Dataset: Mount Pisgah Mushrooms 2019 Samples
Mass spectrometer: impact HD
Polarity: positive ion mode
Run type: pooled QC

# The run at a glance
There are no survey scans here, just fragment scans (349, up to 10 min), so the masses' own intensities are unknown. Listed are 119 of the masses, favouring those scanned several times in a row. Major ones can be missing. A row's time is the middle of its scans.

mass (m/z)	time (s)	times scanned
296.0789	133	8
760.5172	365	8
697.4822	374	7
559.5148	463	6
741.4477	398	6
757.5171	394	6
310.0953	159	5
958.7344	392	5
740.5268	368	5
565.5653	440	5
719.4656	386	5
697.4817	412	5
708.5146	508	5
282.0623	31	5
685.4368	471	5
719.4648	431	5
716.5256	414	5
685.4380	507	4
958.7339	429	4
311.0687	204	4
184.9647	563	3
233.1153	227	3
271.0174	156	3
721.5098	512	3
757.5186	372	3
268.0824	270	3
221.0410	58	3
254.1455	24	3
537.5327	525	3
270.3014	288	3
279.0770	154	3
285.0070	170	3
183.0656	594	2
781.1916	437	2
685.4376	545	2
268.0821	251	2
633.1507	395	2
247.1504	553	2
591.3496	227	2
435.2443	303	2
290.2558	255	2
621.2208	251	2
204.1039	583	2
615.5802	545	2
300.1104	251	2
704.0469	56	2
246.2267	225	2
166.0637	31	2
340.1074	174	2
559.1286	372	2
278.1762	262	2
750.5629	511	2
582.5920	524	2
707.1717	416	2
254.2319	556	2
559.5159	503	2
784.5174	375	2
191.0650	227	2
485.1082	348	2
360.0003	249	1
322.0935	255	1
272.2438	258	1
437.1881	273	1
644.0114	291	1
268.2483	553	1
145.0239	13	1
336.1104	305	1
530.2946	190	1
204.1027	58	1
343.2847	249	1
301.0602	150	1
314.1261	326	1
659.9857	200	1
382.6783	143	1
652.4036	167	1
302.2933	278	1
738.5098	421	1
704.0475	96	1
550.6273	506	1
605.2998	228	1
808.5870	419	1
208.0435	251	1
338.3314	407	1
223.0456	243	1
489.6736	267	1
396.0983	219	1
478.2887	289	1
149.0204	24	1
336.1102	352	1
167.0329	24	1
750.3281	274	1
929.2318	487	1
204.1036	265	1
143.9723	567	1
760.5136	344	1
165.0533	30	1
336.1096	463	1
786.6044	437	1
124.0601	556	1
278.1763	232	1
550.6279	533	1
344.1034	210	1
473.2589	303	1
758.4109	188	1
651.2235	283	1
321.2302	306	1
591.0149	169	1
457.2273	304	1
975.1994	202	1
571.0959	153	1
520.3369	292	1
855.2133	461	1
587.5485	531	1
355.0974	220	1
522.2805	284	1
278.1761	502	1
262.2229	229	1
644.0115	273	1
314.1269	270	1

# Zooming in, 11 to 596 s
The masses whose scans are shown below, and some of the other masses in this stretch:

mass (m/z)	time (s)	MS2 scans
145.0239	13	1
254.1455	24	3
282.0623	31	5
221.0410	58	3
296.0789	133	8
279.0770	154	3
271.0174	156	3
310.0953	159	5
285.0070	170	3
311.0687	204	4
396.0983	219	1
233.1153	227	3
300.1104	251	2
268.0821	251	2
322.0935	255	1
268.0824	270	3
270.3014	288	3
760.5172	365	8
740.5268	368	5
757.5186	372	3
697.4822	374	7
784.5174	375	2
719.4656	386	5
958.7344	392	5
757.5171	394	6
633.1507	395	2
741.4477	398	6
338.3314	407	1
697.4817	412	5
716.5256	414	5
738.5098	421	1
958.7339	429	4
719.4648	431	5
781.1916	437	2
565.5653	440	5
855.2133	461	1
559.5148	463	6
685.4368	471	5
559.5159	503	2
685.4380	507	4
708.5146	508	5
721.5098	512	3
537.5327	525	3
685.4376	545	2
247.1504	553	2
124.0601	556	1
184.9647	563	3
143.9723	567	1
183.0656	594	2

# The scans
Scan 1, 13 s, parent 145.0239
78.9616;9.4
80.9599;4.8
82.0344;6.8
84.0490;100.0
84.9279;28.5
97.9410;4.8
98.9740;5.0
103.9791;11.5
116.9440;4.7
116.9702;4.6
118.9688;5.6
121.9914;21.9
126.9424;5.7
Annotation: Likely inorganic or metal-containing ion. (p = 0.65)

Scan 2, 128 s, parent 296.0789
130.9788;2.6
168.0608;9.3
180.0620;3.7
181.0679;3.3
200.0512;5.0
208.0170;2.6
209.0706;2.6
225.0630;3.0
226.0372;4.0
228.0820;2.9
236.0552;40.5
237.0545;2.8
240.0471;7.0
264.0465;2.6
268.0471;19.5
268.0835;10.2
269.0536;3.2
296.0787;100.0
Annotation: Losses from the precursor: CO to 268.0835, C2H4 to 268.0471.

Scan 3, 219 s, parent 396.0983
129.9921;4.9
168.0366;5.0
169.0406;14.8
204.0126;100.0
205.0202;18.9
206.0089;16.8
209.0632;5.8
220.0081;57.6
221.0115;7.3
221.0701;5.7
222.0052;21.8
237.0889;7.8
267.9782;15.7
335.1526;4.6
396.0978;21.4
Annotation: Ranked ion formulas (unconfirmed): C19H18F3NO3P+ 0.24.

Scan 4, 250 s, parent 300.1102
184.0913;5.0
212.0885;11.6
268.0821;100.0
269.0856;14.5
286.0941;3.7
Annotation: No annotation.

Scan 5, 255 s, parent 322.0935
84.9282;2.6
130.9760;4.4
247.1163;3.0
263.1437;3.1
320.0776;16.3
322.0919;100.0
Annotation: Ranked ion formulas (unconfirmed): C16H20NO2S2+ 0.13.

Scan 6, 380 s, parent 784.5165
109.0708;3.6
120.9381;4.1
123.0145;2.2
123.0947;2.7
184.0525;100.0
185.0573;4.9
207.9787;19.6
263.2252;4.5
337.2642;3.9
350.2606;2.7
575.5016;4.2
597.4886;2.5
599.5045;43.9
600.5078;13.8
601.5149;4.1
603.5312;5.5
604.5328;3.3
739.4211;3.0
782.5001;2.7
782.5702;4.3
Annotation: Tentatively the lipid PS 34:1 (C40H76NO10P, [M+Na]+). This ion alone may not settle the call. (p = 0.61).
Assigned peaks: 599.5045 C39H67O4+ | 601.5149 C37H70NaO4+ | 603.5312 C37H72NaO4+

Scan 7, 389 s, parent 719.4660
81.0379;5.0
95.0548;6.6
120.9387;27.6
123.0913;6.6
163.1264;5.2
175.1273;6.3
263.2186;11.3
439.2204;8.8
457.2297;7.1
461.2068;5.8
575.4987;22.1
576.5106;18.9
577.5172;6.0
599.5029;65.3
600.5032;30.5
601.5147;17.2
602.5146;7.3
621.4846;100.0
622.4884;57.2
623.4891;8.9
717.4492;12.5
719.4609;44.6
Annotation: Best ion formula, uncertain: C39H69NaO8P+. (p = 0.51).
Assigned peaks: 439.2204 C21H37NaO6P+ | 461.2068 C23H35NaO6P+ | 577.5172 C37H69O4+ | 599.5029 C37H68NaO4+ | 621.4846 C39H66NaO4+ loss of H3PO4 | 719.4609 C39H69NaO8P+ (precursor)

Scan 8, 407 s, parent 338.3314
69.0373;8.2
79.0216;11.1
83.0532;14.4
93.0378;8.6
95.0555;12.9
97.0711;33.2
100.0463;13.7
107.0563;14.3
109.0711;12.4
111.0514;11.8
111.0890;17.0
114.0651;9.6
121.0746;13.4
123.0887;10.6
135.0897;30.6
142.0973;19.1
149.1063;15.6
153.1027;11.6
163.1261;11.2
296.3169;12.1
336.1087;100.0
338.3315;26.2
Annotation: Unknown.

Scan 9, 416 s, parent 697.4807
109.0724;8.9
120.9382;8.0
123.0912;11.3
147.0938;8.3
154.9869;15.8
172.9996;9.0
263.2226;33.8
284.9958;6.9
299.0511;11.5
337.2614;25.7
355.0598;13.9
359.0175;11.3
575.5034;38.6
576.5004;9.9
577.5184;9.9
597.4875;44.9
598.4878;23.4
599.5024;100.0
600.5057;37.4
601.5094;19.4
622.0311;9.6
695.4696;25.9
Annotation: Ion C39H70O8P+, likely [M+H]+ of C39H69O8P; structure open. (p = 0.90). Class: Glycerophospholipids.
Assigned peaks: 172.9996 C6H6O4P+ | 263.2226 C14H31O4+ | 575.5034 C37H67O4+ | 577.5184 C37H69O4+ | 597.4875 C39H65O4+ | 599.5024 C39H67O4+ loss of H3PO4

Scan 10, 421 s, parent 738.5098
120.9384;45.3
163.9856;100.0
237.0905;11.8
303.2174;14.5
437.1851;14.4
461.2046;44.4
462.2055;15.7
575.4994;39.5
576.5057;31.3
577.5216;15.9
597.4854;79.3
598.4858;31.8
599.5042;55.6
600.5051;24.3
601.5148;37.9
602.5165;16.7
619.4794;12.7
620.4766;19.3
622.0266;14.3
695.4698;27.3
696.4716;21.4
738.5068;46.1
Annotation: Best ion formula, uncertain: C39H74NNaO8P+. This ion alone may not settle the call. (p = 0.86).
Assigned peaks: 237.0905 C16H13O2+ | 303.2174 C16H31O5+ | 575.4994 C35H68NaO4+ | 577.5216 C37H69O4+ | 601.5148 C37H70NaO4+ | 620.4766 C35H68NNaO4P+ | 738.5068 C39H74NNaO8P+ (precursor)

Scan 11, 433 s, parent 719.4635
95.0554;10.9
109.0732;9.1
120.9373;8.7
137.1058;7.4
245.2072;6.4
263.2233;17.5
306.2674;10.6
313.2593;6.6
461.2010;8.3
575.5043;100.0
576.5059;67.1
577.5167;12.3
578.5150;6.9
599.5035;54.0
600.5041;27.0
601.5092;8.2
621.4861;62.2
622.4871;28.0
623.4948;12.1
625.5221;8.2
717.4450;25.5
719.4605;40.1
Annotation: Ion C39H69NaO8P+, likely [M+Na]+ of C39H69O8P; structure open. (p = 0.78). Class: Glycerophospholipids. This scan alone may not settle the call.
Assigned peaks: 575.5043 C37H67O4+ | 577.5167 C37H69O4+ | 599.5035 C37H68NaO4+ | 621.4861 C39H66NaO4+ loss of H3PO4 | 719.4605 C39H69NaO8P+ (precursor)

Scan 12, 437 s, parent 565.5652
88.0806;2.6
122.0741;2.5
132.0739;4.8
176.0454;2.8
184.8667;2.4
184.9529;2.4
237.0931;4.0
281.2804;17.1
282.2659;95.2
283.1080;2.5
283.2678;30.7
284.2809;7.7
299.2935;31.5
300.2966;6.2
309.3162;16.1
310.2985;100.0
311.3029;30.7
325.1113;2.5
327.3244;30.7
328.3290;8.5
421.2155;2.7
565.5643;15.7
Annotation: Ranked ion formulas (unconfirmed): C36H73N2O2+ 0.12.

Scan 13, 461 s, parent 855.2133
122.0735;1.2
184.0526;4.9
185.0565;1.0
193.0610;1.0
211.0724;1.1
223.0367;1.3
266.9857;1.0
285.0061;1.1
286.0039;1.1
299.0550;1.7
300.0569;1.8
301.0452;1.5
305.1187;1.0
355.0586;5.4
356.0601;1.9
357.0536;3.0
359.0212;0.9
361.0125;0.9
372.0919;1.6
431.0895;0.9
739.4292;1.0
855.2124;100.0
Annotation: Best ion formula, uncertain: C42H40NaO18+. (p = 0.82).
Assigned peaks: 122.0735 C8H10O+• | 184.0526 C12H8O2+• | 211.0724 C12H12NaO2+ | 223.0367 C12H8NaO3+ | 299.0550 C16H11O6+ | 305.1187 C20H17O3+ | 359.0212 C11H12NaO12+ | 855.2124 C42H40NaO18+ (precursor)

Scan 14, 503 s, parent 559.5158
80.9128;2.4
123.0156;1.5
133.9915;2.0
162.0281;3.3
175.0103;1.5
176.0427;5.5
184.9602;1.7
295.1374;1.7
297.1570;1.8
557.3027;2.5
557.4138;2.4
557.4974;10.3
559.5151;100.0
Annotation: Likely inorganic or metal-containing ion. This scan alone may not settle the call. (p = 0.78)

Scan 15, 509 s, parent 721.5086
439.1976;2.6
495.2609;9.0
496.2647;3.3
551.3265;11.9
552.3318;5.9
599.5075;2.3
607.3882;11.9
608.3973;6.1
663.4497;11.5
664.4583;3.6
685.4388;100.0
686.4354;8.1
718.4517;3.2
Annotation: Best ion formula, uncertain: C44H70N2O4P+. This ion alone may not settle the call. Much of the strong signal is not assigned to this ion.

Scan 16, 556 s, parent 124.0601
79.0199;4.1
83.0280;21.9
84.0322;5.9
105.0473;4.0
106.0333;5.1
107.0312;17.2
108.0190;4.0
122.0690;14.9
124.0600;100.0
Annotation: Best ion formula, uncertain: C2H7N5Na+. This scan alone may not settle the call.

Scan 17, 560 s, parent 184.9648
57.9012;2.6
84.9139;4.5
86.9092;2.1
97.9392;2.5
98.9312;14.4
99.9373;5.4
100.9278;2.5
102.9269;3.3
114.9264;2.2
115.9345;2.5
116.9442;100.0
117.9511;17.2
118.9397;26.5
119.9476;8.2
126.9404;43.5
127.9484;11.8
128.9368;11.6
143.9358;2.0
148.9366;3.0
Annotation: Likely inorganic or metal-containing ion. (p = 0.80)

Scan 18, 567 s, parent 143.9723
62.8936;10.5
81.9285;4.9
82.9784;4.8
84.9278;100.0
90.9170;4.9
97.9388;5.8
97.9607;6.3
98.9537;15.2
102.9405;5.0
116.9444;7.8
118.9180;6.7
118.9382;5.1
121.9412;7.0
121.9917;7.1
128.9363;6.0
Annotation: Likely inorganic or metal-containing ion. (p = 0.80)

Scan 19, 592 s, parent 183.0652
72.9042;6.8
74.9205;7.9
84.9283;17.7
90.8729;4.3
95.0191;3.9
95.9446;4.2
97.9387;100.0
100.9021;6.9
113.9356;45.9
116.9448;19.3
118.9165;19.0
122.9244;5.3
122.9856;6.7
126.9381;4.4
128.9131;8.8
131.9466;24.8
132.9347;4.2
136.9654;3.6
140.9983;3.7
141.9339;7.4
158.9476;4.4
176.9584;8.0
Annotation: Likely inorganic or metal-containing ion. (p = 0.80)

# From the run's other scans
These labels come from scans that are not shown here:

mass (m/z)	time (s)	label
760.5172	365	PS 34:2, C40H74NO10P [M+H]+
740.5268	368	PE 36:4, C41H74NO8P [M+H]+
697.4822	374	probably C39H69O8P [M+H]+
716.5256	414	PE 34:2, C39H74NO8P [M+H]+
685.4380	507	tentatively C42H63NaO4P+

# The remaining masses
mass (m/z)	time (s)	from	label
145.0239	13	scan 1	probably an inorganic or metal-containing ion
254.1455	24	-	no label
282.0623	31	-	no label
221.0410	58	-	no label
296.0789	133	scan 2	no label
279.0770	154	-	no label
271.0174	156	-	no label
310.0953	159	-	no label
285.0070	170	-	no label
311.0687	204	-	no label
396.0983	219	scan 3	no label
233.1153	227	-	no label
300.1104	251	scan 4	no label
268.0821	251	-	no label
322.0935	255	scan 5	no label
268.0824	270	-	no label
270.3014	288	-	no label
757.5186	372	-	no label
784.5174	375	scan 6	tentatively PS 34:1, C40H76NO10P [M+Na]+
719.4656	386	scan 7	tentatively C39H69NaO8P+
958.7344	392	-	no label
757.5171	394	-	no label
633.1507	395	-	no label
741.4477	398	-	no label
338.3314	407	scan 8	no label
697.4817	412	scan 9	probably C39H69O8P [M+H]+
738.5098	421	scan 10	tentatively C39H74NNaO8P+
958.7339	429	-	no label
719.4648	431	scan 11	probably C39H69O8P [M+Na]+
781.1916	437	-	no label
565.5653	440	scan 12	no label
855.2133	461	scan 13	tentatively C42H40NaO18+
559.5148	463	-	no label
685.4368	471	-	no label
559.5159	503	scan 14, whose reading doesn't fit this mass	no label
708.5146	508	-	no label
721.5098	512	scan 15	tentatively C44H70N2O4P+ (the spectrum may be mixed)
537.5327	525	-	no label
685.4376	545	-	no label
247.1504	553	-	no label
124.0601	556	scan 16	tentatively C2H7N5Na+
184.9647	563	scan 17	probably an inorganic or metal-containing ion
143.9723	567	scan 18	probably an inorganic or metal-containing ion
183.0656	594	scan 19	probably an inorganic or metal-containing ion